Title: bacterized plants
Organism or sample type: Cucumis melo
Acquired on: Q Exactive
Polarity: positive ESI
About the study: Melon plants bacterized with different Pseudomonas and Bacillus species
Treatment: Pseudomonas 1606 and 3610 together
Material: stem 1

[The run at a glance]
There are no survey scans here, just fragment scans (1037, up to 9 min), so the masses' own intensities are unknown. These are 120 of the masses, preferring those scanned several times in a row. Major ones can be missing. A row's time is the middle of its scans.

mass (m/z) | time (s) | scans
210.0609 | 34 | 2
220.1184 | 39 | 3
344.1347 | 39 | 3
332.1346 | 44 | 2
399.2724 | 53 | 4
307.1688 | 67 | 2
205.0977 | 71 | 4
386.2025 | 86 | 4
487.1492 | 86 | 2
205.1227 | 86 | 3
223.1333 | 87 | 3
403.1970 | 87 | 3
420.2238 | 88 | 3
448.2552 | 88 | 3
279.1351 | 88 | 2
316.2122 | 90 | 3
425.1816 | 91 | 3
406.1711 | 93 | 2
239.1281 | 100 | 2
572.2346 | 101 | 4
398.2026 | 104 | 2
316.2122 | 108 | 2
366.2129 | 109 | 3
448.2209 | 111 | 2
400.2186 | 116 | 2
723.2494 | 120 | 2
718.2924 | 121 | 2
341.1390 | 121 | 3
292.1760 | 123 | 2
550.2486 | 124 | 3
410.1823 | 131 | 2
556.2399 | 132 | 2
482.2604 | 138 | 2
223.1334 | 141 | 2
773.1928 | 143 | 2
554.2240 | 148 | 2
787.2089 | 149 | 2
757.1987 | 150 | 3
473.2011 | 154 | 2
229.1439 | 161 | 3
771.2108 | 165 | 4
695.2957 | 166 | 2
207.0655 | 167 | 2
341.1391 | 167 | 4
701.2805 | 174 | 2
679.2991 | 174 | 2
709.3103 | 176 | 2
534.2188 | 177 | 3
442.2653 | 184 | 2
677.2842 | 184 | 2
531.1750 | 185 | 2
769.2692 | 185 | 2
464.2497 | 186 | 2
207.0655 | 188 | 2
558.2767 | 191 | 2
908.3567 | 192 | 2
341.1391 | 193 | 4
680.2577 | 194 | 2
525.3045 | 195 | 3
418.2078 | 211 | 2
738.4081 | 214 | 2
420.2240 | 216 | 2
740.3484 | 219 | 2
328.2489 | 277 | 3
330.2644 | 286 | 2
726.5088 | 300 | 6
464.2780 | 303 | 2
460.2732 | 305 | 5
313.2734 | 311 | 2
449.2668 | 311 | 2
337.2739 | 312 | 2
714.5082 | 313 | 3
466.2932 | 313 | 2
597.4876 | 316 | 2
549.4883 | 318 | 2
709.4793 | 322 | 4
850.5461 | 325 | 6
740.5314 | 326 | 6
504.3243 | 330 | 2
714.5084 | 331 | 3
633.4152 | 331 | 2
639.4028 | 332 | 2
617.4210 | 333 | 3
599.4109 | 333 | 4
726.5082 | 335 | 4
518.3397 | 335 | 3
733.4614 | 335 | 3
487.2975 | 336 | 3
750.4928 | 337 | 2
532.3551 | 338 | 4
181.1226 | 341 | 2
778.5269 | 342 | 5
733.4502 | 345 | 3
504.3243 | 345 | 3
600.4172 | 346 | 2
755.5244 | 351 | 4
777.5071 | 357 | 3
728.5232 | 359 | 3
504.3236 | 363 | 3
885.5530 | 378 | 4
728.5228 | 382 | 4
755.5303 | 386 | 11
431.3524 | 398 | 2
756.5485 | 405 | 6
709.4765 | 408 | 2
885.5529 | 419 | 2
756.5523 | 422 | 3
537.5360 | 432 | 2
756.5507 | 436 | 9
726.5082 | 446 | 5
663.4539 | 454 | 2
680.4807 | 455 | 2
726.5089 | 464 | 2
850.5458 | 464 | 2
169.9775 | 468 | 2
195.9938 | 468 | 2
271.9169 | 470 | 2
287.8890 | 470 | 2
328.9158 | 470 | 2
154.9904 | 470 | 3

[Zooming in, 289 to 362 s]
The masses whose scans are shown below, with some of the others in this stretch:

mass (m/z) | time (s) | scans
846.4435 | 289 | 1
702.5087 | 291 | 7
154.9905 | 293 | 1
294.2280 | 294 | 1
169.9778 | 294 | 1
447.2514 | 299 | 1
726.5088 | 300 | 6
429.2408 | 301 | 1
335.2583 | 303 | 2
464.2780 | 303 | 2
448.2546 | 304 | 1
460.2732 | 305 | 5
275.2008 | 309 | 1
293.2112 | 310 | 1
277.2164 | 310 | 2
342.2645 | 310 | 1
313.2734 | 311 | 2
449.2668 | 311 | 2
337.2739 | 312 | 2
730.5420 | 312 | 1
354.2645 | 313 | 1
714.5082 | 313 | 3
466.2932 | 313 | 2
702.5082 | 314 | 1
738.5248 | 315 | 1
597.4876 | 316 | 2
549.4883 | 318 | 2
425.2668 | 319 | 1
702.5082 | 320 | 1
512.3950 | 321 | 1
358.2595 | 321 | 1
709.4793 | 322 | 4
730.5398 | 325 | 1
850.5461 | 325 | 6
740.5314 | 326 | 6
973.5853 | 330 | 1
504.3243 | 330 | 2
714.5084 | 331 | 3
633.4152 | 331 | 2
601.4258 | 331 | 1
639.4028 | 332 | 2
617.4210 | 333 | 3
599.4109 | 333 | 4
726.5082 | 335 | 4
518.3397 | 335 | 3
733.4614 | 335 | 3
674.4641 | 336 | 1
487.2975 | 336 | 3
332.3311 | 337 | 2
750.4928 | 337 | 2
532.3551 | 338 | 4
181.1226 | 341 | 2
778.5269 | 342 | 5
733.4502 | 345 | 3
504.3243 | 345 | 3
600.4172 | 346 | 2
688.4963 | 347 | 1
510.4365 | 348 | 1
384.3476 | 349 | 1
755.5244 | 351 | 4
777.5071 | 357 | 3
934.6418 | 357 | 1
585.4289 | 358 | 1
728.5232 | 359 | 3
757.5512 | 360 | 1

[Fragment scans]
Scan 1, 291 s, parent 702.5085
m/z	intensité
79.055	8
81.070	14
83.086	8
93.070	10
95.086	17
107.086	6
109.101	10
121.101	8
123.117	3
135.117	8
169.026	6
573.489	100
The ion is C38H73NO8P+. (p = 0.99). Class: Glycerophospholipids.
Fragment ions:
573.489 = C37H65O4+
169.026 = C4H10O5P+
135.117 = C10H15+
121.101 = C9H13+
109.101 = C8H13+
107.086 = C8H11+
95.086 = C7H11+
93.070 = C7H9+
83.086 = C6H11+
81.070 = C6H9+
79.055 = C6H7+

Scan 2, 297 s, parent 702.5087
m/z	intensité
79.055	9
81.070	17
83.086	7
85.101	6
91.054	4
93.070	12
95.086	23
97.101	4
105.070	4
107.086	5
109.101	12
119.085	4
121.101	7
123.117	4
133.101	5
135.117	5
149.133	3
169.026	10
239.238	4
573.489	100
The ion is C38H73NO8P+. (p = 0.99).
Fragment ions:
573.489 = C37H65O4+
169.026 = C4H10O5P+
135.117 = C10H15+
133.101 = C10H13+
123.117 = C9H15+
121.101 = C9H13+
109.101 = C8H13+
107.086 = C8H11+
97.101 = C7H13+
95.086 = C7H11+
93.070 = C7H9+
85.101 = C6H13+
83.086 = C6H11+
81.070 = C6H9+
79.055 = C6H7+

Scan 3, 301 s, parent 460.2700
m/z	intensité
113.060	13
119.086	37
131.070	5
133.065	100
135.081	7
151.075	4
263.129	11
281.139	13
Ion formula probably C26H38NO6+. (p = 0.84).
Fragment ions:
281.139 = C15H21O5+ (C11H17NO lost)
263.129 = C15H19O4+ (C11H19NO2 lost)
135.081 = C9H11O+
133.065 = C9H9O+
131.070 = C6H11O3+
119.086 = C9H11+
113.060 = C6H9O2+

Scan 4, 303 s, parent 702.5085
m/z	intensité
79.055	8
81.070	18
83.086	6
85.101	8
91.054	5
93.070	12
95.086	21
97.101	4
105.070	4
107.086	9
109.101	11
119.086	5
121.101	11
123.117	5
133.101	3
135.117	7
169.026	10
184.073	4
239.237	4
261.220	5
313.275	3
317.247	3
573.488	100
The ion is C38H73NO8P+. (p = 0.99).
Fragment ions:
573.488 = C37H65O4+
169.026 = C4H10O5P+
135.117 = C10H15+
123.117 = C9H15+
121.101 = C9H13+
119.086 = C9H11+
109.101 = C8H13+
107.086 = C8H11+
105.070 = C8H9+
97.101 = C7H13+
95.086 = C7H11+
93.070 = C7H9+
91.054 = C7H7+
85.101 = C6H13+
83.086 = C6H11+
81.070 = C6H9+
79.055 = C6H7+

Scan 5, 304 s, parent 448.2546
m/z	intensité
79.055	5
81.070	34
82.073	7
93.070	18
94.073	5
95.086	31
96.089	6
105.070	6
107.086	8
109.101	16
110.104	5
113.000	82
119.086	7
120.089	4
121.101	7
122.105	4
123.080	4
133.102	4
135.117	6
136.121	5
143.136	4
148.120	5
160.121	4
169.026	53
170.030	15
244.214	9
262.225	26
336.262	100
Ion formula probably C22H40O7P+. What was isolated is the M+1 isotope of that ion. (p = 0.50)

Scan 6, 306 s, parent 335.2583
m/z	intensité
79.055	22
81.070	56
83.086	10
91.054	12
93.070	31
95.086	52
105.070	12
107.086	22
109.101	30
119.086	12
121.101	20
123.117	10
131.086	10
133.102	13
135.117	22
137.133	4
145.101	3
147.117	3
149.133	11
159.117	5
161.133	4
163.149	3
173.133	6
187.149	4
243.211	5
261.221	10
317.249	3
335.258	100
The ion is C21H35O3+. (p = 1.00).
Fragment ions:
335.258 = precursor
317.249 = C21H33O2+ (H2O lost)
261.221 = C18H29O+ (C3H6O2 lost)
243.211 = C18H27+ (C3H8O3 lost)
187.149 = C14H19+ (C7H16O3 lost)
173.133 = C13H17+ (C8H18O3 lost)
163.149 = C12H19+ (C9H16O3 lost)
161.133 = C12H17+ (C9H18O3 lost)
159.117 = C12H15+ (C9H20O3 lost)
149.133 = C11H17+ (C10H18O3 lost)
147.117 = C11H15+ (C10H20O3 lost)
145.101 = C11H13+ (C10H22O3 lost)
137.133 = C10H17+ (C11H18O3 lost)
135.117 = C10H15+
133.102 = C10H13+
131.086 = C10H11+
123.117 = C9H15+
121.101 = C9H13+
119.086 = C9H11+
109.101 = C8H13+
107.086 = C8H11+
105.070 = C8H9+
95.086 = C7H11+
93.070 = C7H9+
91.054 = C7H7+
83.086 = C6H11+
81.070 = C6H9+
79.055 = C6H7+

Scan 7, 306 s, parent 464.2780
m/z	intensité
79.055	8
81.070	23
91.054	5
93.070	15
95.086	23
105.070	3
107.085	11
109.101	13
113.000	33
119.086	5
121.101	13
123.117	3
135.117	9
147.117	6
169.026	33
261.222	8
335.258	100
C22H43NO7P+; most likely C22H39O7P as [M+NH4]+. No structure assigned. (p = 0.98).
Fragment ions:
335.258 = C21H35O3+
261.222 = C18H29O+
169.026 = C4H10O5P+
147.117 = C11H15+
135.117 = C10H15+
121.101 = C9H13+
119.086 = C9H11+
113.000 = CH6O4P+
109.101 = C8H13+
107.085 = C8H11+
95.086 = C7H11+
93.070 = C7H9+
91.054 = C7H7+
81.070 = C6H9+
79.055 = C6H7+
Possible structures for C22H39O7P [M+NH4]+ (probability):
0.16 CCC=CCC=CCC=CCCCCCCCC(=O)OCC(O)COP(=O)(O)OC (in silico)
0.03 CCC=CCC=CCC=CCCCCCCCC(=O)OC(CO)COP(=O)(O)OC (in silico)
0.81 something else

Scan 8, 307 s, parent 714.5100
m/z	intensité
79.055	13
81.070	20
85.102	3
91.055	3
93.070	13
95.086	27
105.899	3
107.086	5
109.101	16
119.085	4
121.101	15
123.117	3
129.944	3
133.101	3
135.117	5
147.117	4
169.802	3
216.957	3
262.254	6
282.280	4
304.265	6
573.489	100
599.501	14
Lipid: PE 34:3 (C39H72NO8P, [M+H]+).
Fragment ions:
573.489 = C37H65O4+ (C2H8NO4P lost)
304.265 = C20H34NO+
282.280 = C18H36NO+
262.254 = C18H32N+
135.117 = C10H15+
121.101 = C9H13+
109.101 = C8H13+
107.086 = C8H11+
95.086 = C7H11+
93.070 = C7H9+
81.070 = C6H9+
79.055 = C6H7+

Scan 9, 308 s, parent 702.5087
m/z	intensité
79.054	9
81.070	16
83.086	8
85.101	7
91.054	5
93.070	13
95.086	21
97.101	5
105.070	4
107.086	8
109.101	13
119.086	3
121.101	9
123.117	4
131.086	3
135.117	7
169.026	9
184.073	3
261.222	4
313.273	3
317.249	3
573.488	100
The ion is C38H73NO8P+. (p = 0.99).
Fragment ions:
573.488 = C37H65O4+
169.026 = C4H10O5P+
135.117 = C10H15+
123.117 = C9H15+
121.101 = C9H13+
109.101 = C8H13+
107.086 = C8H11+
97.101 = C7H13+
95.086 = C7H11+
93.070 = C7H9+
91.054 = C7H7+
85.101 = C6H13+
83.086 = C6H11+
81.070 = C6H9+
79.054 = C6H7+

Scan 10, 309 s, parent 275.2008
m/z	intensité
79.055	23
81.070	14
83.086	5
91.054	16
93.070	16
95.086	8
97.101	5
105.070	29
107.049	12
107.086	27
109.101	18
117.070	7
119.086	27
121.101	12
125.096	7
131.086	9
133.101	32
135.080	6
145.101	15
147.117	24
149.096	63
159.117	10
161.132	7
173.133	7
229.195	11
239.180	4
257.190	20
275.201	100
The ion is C18H27O2+. (p = 1.00).
Fragment ions:
275.201 = precursor
257.190 = C18H25O+ (H2O lost)
239.180 = C18H23+ (2 H2O lost)
229.195 = C17H25+ (CH2O2 lost)
173.133 = C13H17+ (C5H10O2 lost)
161.132 = C12H17+ (C6H10O2 lost)
159.117 = C12H15+ (C6H12O2 lost)
149.096 = C10H13O+ (C8H14O lost)
147.117 = C11H15+ (C7H12O2 lost)
145.101 = C11H13+ (C7H14O2 lost)
135.080 = C9H11O+ (C9H16O lost)
133.101 = C10H13+ (C8H14O2 lost)
131.086 = C10H11+ (C8H16O2 lost)
125.096 = C8H13O+ (C10H14O lost)
121.101 = C9H13+ (C9H14O2 lost)
119.086 = C9H11+ (C9H16O2 lost)
117.070 = C9H9+ (C9H18O2 lost)
109.101 = C8H13+ (C10H14O2 lost)
107.086 = C8H11+ (C10H16O2 lost)
107.049 = C7H7O+ (C11H20O lost)
105.070 = C8H9+ (C10H18O2 lost)
97.101 = C7H13+ (C11H14O2 lost)
95.086 = C7H11+ (C11H16O2 lost)
93.070 = C7H9+ (C11H18O2 lost)
91.054 = C7H7+ (C11H20O2 lost)
83.086 = C6H11+ (C12H16O2 lost)
81.070 = C6H9+ (C12H18O2 lost)
79.055 = C6H7+ (C12H20O2 lost)

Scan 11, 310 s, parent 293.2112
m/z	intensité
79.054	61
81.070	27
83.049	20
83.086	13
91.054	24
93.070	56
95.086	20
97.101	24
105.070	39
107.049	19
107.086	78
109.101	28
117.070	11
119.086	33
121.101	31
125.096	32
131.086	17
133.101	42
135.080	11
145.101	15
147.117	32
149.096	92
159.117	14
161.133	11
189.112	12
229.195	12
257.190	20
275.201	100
The ion is C18H29O3+. (p = 1.00). Class: Fatty Acyls.
Fragment ions:
275.201 = C18H27O2+ (H2O lost)
257.190 = C18H25O+ (2 H2O lost)
229.195 = C17H25+ (CH2O2 + H2O lost)
161.133 = C12H17+ (C6H12O3 lost)
159.117 = C12H15+ (C6H14O3 lost)
149.096 = C10H13O+ (C8H16O2 lost)
147.117 = C11H15+ (C7H14O3 lost)
145.101 = C11H13+ (C7H16O3 lost)
135.080 = C9H11O+ (C9H18O2 lost)
133.101 = C10H13+ (C8H16O3 lost)
131.086 = C10H11+ (C8H18O3 lost)
125.096 = C8H13O+ (C10H16O2 lost)
121.101 = C9H13+ (C9H16O3 lost)
119.086 = C9H11+ (C9H18O3 lost)
117.070 = C9H9+ (C9H20O3 lost)
109.101 = C8H13+ (C10H16O3 lost)
107.086 = C8H11+ (C10H18O3 lost)
107.049 = C7H7O+ (C11H22O2 lost)
105.070 = C8H9+ (C10H20O3 lost)
97.101 = C7H13+ (C11H16O3 lost)
95.086 = C7H11+ (C11H18O3 lost)
93.070 = C7H9+
91.054 = C7H7+
83.086 = C6H11+
83.049 = C5H7O+
81.070 = C6H9+
79.054 = C6H7+

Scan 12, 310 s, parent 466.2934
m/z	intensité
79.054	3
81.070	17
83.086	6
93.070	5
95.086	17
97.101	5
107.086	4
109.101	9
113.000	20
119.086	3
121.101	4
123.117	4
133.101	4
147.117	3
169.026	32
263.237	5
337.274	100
Tentatively CCCCCC=CCC=CCCCCCCCC(=O)OCC(O)COP(=O)(O)OC or a related isomer (C22H41O7P, [M+NH4]+). (p = 0.52).
Fragment ions:
337.274 = C21H37O3+
263.237 = C18H31O+
169.026 = C4H10O5P+
133.101 = C10H13+
123.117 = C9H15+
121.101 = C9H13+
113.000 = CH6O4P+
109.101 = C8H13+
107.086 = C8H11+
97.101 = C7H13+
95.086 = C7H11+
93.070 = C7H9+
83.086 = C6H11+
81.070 = C6H9+

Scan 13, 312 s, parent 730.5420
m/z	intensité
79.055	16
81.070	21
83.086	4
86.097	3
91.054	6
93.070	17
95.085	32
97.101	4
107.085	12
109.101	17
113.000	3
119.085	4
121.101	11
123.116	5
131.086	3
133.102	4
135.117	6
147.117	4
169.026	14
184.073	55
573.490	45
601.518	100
phosphatidylcholine; PC 32:2; C40H76NO8P; [M+H]+.
Fragment ions:
601.518 = C39H69O4+
573.490 = C37H65O4+
184.073 = C5H15NO4P+
169.026 = C4H10O5P+
135.117 = C10H15+
133.102 = C10H13+
123.116 = C9H15+
121.101 = C9H13+
109.101 = C8H13+
107.085 = C8H11+
97.101 = C7H13+
95.085 = C7H11+
93.070 = C7H9+
91.054 = C7H7+
83.086 = C6H11+
81.070 = C6H9+
79.055 = C6H7+

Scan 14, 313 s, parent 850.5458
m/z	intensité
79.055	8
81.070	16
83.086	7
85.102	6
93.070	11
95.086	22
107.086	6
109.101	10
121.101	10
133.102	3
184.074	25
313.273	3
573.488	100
The ion is C43H81NO13P+. (p = 0.99).
Fragment ions:
573.488 = C37H65O4+
184.074 = C5H15NO4P+
121.101 = C9H13+
109.101 = C8H13+
107.086 = C8H11+
95.086 = C7H11+
93.070 = C7H9+
85.102 = C6H13+
83.086 = C6H11+
81.070 = C6H9+
79.055 = C6H7+

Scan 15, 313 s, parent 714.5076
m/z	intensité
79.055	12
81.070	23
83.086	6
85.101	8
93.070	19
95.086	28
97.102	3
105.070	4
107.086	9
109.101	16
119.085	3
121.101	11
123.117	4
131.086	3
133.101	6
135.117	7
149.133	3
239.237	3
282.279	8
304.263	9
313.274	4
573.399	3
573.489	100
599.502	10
Lipid: PE 34:3 (C39H72NO8P, [M+H]+).
Fragment ions:
573.489 = C37H65O4+ (C2H8NO4P lost)
304.263 = C20H34NO+
282.279 = C18H36NO+
135.117 = C10H15+
133.101 = C10H13+
123.117 = C9H15+
121.101 = C9H13+
109.101 = C8H13+
107.086 = C8H11+
95.086 = C7H11+
93.070 = C7H9+
85.101 = C6H13+
83.086 = C6H11+
81.070 = C6H9+
79.055 = C6H7+

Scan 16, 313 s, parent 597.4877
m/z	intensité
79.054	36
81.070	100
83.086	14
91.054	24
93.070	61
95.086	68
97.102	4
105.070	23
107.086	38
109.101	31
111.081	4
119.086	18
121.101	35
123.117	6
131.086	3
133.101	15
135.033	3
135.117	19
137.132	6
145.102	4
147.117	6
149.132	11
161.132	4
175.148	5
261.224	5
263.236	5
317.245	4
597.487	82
The ion is C39H65O4+. (p = 1.00). Class: Glycerolipids.
Fragment ions:
597.487 = precursor
175.148 = C13H19+
161.132 = C12H17+
149.132 = C11H17+
147.117 = C11H15+
145.102 = C11H13+
137.132 = C10H17+
135.117 = C10H15+
133.101 = C10H13+
123.117 = C9H15+
121.101 = C9H13+
119.086 = C9H11+
109.101 = C8H13+
107.086 = C8H11+
105.070 = C8H9+
97.102 = C7H13+
95.086 = C7H11+
93.070 = C7H9+
91.054 = C7H7+
83.086 = C6H11+
81.070 = C6H9+
79.054 = C6H7+

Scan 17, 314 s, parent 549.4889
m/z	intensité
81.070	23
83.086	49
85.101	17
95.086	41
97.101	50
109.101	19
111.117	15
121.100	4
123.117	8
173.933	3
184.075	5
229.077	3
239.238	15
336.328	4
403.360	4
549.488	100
The ion is C35H65O4+. (p = 0.99).
Fragment ions:
549.488 = precursor
239.238 = C16H31O+
123.117 = C9H15+
121.100 = C9H13+
111.117 = C8H15+
109.101 = C8H13+
97.101 = C7H13+
95.086 = C7H11+
85.101 = C6H13+
83.086 = C6H11+
81.070 = C6H9+

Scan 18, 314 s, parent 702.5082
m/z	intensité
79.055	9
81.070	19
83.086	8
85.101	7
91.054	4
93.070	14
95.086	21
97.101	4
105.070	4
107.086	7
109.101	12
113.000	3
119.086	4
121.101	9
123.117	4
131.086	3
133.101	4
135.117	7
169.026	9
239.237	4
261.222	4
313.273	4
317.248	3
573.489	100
The ion is C38H73NO8P+. (p = 0.99).
Fragment ions:
573.489 = C37H65O4+
169.026 = C4H10O5P+
135.117 = C10H15+
123.117 = C9H15+
121.101 = C9H13+
119.086 = C9H11+
109.101 = C8H13+
107.086 = C8H11+
105.070 = C8H9+
95.086 = C7H11+
93.070 = C7H9+
91.054 = C7H7+
85.101 = C6H13+
83.086 = C6H11+
81.070 = C6H9+
79.055 = C6H7+

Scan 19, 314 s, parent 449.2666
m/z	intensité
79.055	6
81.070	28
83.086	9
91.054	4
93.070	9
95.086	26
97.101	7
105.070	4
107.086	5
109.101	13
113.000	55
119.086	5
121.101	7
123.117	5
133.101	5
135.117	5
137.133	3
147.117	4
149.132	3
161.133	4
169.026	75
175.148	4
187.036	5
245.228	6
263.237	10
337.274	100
Appears at about the same time as scan 12, and together they fit one molecule, C22H41O7P, as [M+NH4]+ there and [M+H]+ here. That would make the ion C22H42O7P+.
Fragment ions:
337.274 = C21H37O3+ (CH5O4P lost)
263.237 = C18H31O+ (C4H11O6P lost)
245.228 = C18H29+
187.036 = C4H12O6P+
169.026 = C4H10O5P+
135.117 = C10H15+
133.101 = C10H13+
123.117 = C9H15+
121.101 = C9H13+
119.086 = C9H11+
113.000 = CH6O4P+
109.101 = C8H13+
107.086 = C8H11+
97.101 = C7H13+
95.086 = C7H11+
93.070 = C7H9+
91.054 = C7H7+
83.086 = C6H11+
81.070 = C6H9+
79.055 = C6H7+
Possible structures for C22H41O7P [M+H]+ (probability):
0.44 CCCCCC=CCC=CCCCCCCCC(=O)OCC(O)COP(=O)(O)OC
0.05 CCCCCC=CCC=CCCCCCCCC(=O)OC(CO)COP(=O)(O)OC (in silico)
0.51 something else

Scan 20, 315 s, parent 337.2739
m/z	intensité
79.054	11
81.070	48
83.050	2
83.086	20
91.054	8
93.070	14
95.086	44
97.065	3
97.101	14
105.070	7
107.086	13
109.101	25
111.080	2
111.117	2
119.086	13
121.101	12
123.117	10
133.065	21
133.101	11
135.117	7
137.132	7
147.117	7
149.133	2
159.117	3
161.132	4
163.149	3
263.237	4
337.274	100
The ion is C21H37O3+. (p = 1.00).
Fragment ions:
337.274 = precursor
263.237 = C18H31O+ (C3H6O2 lost)
163.149 = C12H19+ (C9H18O3 lost)
161.132 = C12H17+ (C9H20O3 lost)
159.117 = C12H15+
149.133 = C11H17+ (C10H20O3 lost)
147.117 = C11H15+ (C10H22O3 lost)
137.132 = C10H17+
135.117 = C10H15+
133.101 = C10H13+
133.065 = C9H9O+
123.117 = C9H15+
121.101 = C9H13+
119.086 = C9H11+
111.080 = C7H11O+
109.101 = C8H13+
107.086 = C8H11+
105.070 = C8H9+
97.101 = C7H13+
97.065 = C6H9O+
95.086 = C7H11+
93.070 = C7H9+
91.054 = C7H7+
83.086 = C6H11+
83.050 = C5H7O+
81.070 = C6H9+
79.054 = C6H7+

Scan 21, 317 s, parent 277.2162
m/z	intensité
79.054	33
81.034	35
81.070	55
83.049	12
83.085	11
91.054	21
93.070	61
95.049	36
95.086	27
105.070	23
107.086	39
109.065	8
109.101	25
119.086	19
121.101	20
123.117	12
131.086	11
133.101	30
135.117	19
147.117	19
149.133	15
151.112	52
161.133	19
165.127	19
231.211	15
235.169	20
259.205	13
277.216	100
The ion is C18H29O2+. (p = 1.00).
Fragment ions:
277.216 = precursor
259.205 = C18H27O+ (H2O lost)
235.169 = C15H23O2+ (C3H6 lost)
231.211 = C17H27+ (CH2O2 lost)
165.127 = C11H17O+ (C7H12O lost)
161.133 = C12H17+ (C6H12O2 lost)
151.112 = C10H15O+ (C8H14O lost)
149.133 = C11H17+ (C7H12O2 lost)
147.117 = C11H15+ (C7H14O2 lost)
135.117 = C10H15+ (C8H14O2 lost)
133.101 = C10H13+ (C8H16O2 lost)
131.086 = C10H11+ (C8H18O2 lost)
123.117 = C9H15+ (C9H14O2 lost)
121.101 = C9H13+ (C9H16O2 lost)
119.086 = C9H11+ (C9H18O2 lost)
109.101 = C8H13+ (C10H16O2 lost)
109.065 = C7H9O+ (C11H20O lost)
107.086 = C8H11+ (C10H18O2 lost)
105.070 = C8H9+ (C10H20O2 lost)
95.086 = C7H11+ (C11H18O2 lost)
95.049 = C6H7O+ (C12H22O lost)
93.070 = C7H9+ (C11H20O2 lost)
91.054 = C7H7+ (C11H22O2 lost)
83.085 = C6H11+ (C12H18O2 lost)
83.049 = C5H7O+ (C13H22O lost)
81.070 = C6H9+ (C12H20O2 lost)
81.034 = C5H5O+ (C13H24O lost)
79.054 = C6H7+ (C12H22O2 lost)

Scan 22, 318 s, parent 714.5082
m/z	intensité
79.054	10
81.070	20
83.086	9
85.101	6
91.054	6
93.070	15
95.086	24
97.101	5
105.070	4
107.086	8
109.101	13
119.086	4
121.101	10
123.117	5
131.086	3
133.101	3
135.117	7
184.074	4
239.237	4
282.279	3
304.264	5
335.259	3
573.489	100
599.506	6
[M+H]+ of PE 34:3, C39H72NO8P (rule-based lipid annotation).
Fragment ions:
573.489 = C37H65O4+ (C2H8NO4P lost)
304.264 = C20H34NO+
239.237 = C16H31O+
135.117 = C10H15+
123.117 = C9H15+
121.101 = C9H13+
119.086 = C9H11+
109.101 = C8H13+
107.086 = C8H11+
97.101 = C7H13+
95.086 = C7H11+
93.070 = C7H9+
91.054 = C7H7+
85.101 = C6H13+
83.086 = C6H11+
81.070 = C6H9+
79.054 = C6H7+

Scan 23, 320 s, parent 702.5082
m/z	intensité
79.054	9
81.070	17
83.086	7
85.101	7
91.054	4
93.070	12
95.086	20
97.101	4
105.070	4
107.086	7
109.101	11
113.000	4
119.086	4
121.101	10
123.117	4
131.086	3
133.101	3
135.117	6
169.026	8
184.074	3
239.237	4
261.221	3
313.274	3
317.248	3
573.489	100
The ion is C38H73NO8P+. (p = 0.99).
Fragment ions:
573.489 = C37H65O4+
169.026 = C4H10O5P+
135.117 = C10H15+
123.117 = C9H15+
121.101 = C9H13+
109.101 = C8H13+
107.086 = C8H11+
97.101 = C7H13+
95.086 = C7H11+
93.070 = C7H9+
91.054 = C7H7+
85.101 = C6H13+
83.086 = C6H11+
81.070 = C6H9+
79.054 = C6H7+

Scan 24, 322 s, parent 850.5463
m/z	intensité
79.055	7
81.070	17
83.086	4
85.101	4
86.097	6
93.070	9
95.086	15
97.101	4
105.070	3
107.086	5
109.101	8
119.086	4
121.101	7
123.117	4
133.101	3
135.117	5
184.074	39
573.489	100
The ion is C43H81NO13P+. (p = 0.99).
Fragment ions:
573.489 = C37H65O4+
184.074 = C5H15NO4P+
135.117 = C10H15+
121.101 = C9H13+
109.101 = C8H13+
107.086 = C8H11+
97.101 = C7H13+
95.086 = C7H11+
93.070 = C7H9+
85.101 = C6H13+
83.086 = C6H11+
81.070 = C6H9+
79.055 = C6H7+

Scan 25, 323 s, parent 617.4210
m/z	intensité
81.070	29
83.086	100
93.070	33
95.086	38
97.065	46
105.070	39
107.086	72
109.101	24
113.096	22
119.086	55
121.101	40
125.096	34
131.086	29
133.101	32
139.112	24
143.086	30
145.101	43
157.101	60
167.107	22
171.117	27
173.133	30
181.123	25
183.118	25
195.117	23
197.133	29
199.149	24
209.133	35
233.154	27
Ion formula probably C40H57O5+. (p = 0.81).
Fragment ions:
233.154 = C15H21O2+
209.133 = C16H17+
199.149 = C15H19+
197.133 = C15H17+
195.117 = C15H15+
183.118 = C14H15+
181.123 = C11H17O2+
173.133 = C13H17+
171.117 = C13H15+
167.107 = C10H15O2+
157.101 = C12H13+
145.101 = C11H13+
143.086 = C11H11+
139.112 = C9H15O+
133.101 = C10H13+
131.086 = C10H11+
125.096 = C8H13O+
121.101 = C9H13+
119.086 = C9H11+
113.096 = C7H13O+
109.101 = C8H13+
107.086 = C8H11+
105.070 = C8H9+
97.065 = C6H9O+
95.086 = C7H11+
93.070 = C7H9+
83.086 = C6H11+
81.070 = C6H9+

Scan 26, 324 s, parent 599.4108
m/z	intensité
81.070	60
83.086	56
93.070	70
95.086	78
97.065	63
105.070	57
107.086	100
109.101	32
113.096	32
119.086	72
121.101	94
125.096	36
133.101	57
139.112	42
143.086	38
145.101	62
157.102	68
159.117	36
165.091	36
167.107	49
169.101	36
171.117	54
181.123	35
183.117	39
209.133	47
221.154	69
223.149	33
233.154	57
Ion formula probably C40H55O4+. (p = 0.81).
Fragment ions:
233.154 = C15H21O2+
223.149 = C17H19+
221.154 = C14H21O2+
209.133 = C16H17+
183.117 = C14H15+
181.123 = C11H17O2+
171.117 = C13H15+
169.101 = C13H13+
167.107 = C10H15O2+
165.091 = C10H13O2+
159.117 = C12H15+
157.102 = C12H13+
145.101 = C11H13+
143.086 = C11H11+
139.112 = C9H15O+
133.101 = C10H13+
125.096 = C8H13O+
121.101 = C9H13+
119.086 = C9H11+
113.096 = C7H13O+
109.101 = C8H13+
107.086 = C8H11+
105.070 = C8H9+
97.065 = C6H9O+
95.086 = C7H11+
93.070 = C7H9+
83.086 = C6H11+
81.070 = C6H9+

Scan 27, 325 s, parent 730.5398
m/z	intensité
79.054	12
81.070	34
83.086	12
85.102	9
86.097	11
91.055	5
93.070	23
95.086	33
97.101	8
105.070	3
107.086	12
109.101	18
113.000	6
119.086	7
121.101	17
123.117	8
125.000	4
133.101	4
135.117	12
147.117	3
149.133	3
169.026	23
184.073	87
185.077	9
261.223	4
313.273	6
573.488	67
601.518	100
The ion is C40H77NO8P+. (p = 0.95).
Fragment ions:
601.518 = C39H69O4+
573.488 = C37H65O4+
184.073 = C5H15NO4P+
169.026 = C4H10O5P+
135.117 = C10H15+
123.117 = C9H15+
121.101 = C9H13+
119.086 = C9H11+
113.000 = CH6O4P+
109.101 = C8H13+
107.086 = C8H11+
97.101 = C7H13+
95.086 = C7H11+
93.070 = C7H9+
91.055 = C7H7+
86.097 = C5H12N+
85.102 = C6H13+
83.086 = C6H11+
81.070 = C6H9+
79.054 = C6H7+

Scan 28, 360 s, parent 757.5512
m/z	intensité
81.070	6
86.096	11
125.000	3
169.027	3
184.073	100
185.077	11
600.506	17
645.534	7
Tentative formulas, best first: C41H78N2O8P+, score 0.37. Fragments with one fitting formula: 86.096 C5H12N+, 81.070 C6H9+.

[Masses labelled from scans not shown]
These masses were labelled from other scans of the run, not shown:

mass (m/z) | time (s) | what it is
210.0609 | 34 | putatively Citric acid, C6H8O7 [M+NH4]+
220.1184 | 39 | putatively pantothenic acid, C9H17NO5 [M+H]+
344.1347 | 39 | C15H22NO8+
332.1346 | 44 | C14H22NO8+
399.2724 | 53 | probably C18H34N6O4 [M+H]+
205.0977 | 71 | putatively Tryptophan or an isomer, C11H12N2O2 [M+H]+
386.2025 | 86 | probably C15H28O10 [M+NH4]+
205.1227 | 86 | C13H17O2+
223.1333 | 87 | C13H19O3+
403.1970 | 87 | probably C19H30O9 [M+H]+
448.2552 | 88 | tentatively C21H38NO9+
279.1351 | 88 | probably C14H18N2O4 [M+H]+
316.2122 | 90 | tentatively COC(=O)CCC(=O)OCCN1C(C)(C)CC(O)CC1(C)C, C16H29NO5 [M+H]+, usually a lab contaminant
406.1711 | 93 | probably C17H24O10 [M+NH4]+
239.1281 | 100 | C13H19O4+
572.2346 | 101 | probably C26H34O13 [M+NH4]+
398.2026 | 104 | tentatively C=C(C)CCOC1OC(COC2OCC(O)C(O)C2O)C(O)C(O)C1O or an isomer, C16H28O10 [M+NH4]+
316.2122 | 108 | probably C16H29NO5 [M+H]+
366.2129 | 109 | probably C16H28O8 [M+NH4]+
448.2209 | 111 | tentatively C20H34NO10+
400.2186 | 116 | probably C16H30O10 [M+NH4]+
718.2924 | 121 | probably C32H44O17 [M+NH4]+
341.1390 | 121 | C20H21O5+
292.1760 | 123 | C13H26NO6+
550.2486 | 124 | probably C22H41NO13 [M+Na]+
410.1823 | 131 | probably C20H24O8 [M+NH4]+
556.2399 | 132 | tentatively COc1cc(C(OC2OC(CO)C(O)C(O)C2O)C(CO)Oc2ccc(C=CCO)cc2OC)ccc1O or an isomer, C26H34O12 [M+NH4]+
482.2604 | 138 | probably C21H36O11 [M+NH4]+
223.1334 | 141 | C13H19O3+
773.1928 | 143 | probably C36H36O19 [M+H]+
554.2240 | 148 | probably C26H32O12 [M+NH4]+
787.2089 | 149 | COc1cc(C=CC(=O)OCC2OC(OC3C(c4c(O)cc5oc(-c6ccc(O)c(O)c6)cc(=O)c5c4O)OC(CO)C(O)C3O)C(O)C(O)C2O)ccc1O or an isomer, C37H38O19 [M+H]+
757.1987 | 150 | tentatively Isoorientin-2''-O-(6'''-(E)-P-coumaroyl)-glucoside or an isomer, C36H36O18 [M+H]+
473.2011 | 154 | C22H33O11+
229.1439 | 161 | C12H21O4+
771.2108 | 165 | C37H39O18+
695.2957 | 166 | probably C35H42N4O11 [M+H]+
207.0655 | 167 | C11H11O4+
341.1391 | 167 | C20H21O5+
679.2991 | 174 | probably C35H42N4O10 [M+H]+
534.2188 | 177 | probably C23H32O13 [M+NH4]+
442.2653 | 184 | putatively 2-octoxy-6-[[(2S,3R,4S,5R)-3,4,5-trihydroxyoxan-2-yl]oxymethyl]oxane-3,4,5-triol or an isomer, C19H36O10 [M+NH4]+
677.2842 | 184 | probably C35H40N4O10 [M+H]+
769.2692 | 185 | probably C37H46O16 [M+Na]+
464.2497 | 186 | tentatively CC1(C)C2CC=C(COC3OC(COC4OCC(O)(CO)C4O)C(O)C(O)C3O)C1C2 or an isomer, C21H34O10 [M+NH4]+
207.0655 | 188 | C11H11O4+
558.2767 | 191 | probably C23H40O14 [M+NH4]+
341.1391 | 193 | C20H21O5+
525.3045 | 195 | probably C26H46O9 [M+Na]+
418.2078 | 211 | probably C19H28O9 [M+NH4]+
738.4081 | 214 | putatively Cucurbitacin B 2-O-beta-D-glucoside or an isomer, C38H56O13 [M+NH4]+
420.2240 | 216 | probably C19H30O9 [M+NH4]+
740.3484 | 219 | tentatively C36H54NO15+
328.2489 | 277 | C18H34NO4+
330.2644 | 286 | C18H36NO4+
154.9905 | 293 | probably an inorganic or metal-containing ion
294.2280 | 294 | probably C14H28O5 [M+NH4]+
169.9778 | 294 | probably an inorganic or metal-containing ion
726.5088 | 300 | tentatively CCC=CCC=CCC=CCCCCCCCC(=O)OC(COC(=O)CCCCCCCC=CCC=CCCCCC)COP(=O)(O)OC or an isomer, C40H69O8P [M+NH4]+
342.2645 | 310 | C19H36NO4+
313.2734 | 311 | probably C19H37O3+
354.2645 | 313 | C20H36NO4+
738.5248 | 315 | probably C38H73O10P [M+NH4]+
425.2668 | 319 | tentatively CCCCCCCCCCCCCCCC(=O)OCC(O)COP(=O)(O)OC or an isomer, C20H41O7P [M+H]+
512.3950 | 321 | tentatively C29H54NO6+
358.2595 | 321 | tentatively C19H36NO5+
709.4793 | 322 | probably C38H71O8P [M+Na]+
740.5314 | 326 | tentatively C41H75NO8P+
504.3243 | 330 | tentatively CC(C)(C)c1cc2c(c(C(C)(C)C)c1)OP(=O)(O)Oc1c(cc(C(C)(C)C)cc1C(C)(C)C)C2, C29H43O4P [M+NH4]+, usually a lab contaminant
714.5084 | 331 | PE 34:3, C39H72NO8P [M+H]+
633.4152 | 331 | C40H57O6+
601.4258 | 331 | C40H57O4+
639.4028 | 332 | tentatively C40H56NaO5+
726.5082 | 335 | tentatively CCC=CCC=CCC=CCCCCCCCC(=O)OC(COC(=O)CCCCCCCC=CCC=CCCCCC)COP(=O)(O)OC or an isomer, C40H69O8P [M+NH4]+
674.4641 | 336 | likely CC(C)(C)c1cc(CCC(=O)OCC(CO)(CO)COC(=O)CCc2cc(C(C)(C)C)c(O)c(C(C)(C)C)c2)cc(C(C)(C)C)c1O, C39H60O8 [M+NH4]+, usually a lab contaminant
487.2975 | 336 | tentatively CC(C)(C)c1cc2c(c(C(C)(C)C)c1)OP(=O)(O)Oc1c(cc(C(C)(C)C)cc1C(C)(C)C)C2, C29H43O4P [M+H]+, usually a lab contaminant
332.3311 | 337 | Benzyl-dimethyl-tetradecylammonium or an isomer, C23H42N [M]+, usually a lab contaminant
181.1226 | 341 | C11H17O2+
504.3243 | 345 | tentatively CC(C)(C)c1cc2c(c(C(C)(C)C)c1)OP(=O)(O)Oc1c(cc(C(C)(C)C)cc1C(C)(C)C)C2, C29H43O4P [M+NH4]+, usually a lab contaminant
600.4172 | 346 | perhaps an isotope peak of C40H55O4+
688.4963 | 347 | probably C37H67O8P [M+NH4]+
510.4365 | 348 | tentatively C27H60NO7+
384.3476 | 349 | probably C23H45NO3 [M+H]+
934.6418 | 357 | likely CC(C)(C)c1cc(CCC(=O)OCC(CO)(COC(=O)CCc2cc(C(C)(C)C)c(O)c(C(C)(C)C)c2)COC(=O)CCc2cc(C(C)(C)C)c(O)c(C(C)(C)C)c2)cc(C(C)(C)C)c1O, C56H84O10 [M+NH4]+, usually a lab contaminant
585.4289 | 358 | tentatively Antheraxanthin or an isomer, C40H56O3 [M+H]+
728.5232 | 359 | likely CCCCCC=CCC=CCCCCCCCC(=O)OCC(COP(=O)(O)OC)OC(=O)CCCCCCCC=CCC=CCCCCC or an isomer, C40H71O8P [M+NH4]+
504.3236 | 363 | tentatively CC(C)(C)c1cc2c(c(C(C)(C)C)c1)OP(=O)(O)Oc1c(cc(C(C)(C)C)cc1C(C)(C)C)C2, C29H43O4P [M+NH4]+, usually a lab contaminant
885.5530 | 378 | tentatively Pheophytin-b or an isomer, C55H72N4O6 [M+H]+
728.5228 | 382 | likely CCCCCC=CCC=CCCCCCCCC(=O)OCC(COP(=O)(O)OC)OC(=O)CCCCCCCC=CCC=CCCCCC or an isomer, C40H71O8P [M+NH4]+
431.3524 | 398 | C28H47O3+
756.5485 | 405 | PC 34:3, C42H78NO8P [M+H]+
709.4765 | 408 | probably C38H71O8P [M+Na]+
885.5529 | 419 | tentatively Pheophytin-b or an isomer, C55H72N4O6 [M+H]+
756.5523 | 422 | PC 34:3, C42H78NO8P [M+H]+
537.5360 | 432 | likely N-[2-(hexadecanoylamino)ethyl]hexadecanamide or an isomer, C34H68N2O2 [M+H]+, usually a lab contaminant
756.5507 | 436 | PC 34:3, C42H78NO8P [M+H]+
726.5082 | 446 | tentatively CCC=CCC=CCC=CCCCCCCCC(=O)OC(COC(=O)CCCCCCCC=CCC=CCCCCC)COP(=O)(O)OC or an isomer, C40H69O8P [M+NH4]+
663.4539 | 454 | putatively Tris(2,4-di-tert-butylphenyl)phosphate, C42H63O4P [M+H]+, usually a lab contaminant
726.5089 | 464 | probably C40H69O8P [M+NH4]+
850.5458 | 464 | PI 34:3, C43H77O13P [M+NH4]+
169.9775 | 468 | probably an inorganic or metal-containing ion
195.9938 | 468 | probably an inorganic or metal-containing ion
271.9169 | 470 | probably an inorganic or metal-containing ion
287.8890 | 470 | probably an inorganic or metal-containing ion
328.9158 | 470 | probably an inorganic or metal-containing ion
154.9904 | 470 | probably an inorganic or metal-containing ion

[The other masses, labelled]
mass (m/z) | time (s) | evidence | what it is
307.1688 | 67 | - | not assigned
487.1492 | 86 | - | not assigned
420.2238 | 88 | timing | probably [M+NH4]+ of the molecule that gives 403.1970 (C19H30O9)
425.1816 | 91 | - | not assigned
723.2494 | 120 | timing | probably [M+Na]+ of the molecule that gives 718.2924 (C32H44O17)
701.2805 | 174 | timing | probably [M+Na]+ of the molecule that gives 679.2991 (C35H42N4O10)
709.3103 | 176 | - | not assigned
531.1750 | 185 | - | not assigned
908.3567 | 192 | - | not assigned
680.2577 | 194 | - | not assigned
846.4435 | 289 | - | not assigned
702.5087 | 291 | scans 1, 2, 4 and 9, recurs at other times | C38H73NO8P+ (perhaps background, or a peak's tail)
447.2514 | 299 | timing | probably [M+H]+ of the molecule that gives 464.2780 (C22H39O7P)
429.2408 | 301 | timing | probably [M+H-H2O]+ of the molecule that gives 464.2780 (C22H39O7P)
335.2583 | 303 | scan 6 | C21H35O3+
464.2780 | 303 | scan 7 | probably C22H39O7P [M+NH4]+
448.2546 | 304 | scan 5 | perhaps an isotope peak of C22H40O7P+
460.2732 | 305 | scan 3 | tentatively C26H38NO6+
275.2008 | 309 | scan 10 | C18H27O2+
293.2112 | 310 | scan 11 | C18H29O3+
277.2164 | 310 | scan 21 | C18H29O2+
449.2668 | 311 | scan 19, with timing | probably [M+H]+ of the molecule that gives 466.2932 (tentatively CCCCCC=CCC=CCCCCCCCC(=O)OCC(O)COP(=O)(O)OC or an isomer)
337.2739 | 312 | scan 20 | C21H37O3+
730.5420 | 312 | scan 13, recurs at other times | PC 32:2, C40H76NO8P [M+H]+ (perhaps background, or a peak's tail)
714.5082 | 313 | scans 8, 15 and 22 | PE 34:3, C39H72NO8P [M+H]+
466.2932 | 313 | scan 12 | tentatively CCCCCC=CCC=CCCCCCCCC(=O)OCC(O)COP(=O)(O)OC or an isomer, C22H41O7P [M+NH4]+
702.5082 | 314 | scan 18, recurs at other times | C38H73NO8P+ (perhaps background, or a peak's tail)
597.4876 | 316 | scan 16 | C39H65O4+
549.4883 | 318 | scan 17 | C35H65O4+
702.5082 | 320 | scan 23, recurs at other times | C38H73NO8P+ (perhaps background, or a peak's tail)
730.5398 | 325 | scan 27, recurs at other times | C40H77NO8P+ (perhaps background, or a peak's tail)
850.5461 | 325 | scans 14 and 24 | C43H81NO13P+
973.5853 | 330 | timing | probably [2M+H]+ of the molecule that gives 504.3243 (C29H43O4P), usually a lab contaminant
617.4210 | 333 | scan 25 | tentatively C40H57O5+
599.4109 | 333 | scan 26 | tentatively C40H55O4+
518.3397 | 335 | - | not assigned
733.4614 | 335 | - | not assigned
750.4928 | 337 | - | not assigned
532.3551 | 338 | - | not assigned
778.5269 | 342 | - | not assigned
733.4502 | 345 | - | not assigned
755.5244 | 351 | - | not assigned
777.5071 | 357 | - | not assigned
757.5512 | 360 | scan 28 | not assigned
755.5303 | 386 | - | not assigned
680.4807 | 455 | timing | probably [M+NH4]+ of the molecule that gives 663.4539 (putatively Tris(2,4-di-tert-butylphenyl)phosphate), usually a lab contaminant

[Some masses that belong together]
- At 87 s, 2 masses probably come from one molecule, C19H30O9: 403.1970 [M+H]+ and 420.2238 [M+NH4]+.
- At 121 s, 2 masses probably come from one molecule, C32H44O17: 718.2924 [M+NH4]+ and 723.2494 [M+Na]+.
- At 174 s, 2 masses probably come from one molecule, C35H42N4O10: 679.2991 [M+H]+ and 701.2805 [M+Na]+.
- At 303 s, 3 masses probably come from one molecule, C22H39O7P: 464.2780 [M+NH4]+, 447.2514 [M+H]+ and 429.2408 [M+H-H2O]+.
- At 313 s, 2 masses probably come from one molecule, tentatively CCCCCC=CCC=CCCCCCCCC(=O)OCC(O)COP(=O)(O)OC or an isomer (C22H41O7P): 466.2932 [M+NH4]+ and 449.2668 [M+H]+.
- At 330 s, 2 masses probably come from one molecule, tentatively CC(C)(C)c1cc2c(c(C(C)(C)C)c1)OP(=O)(O)Oc1c(cc(C(C)(C)C)cc1C(C)(C)C)C2 (C29H43O4P), usually a lab contaminant: 504.3243 [M+NH4]+ and 973.5853 [2M+H]+.
- At 454 s, 2 masses probably come from one molecule, putatively Tris(2,4-di-tert-butylphenyl)phosphate (C42H63O4P), usually a lab contaminant: 663.4539 [M+H]+ and 680.4807 [M+NH4]+.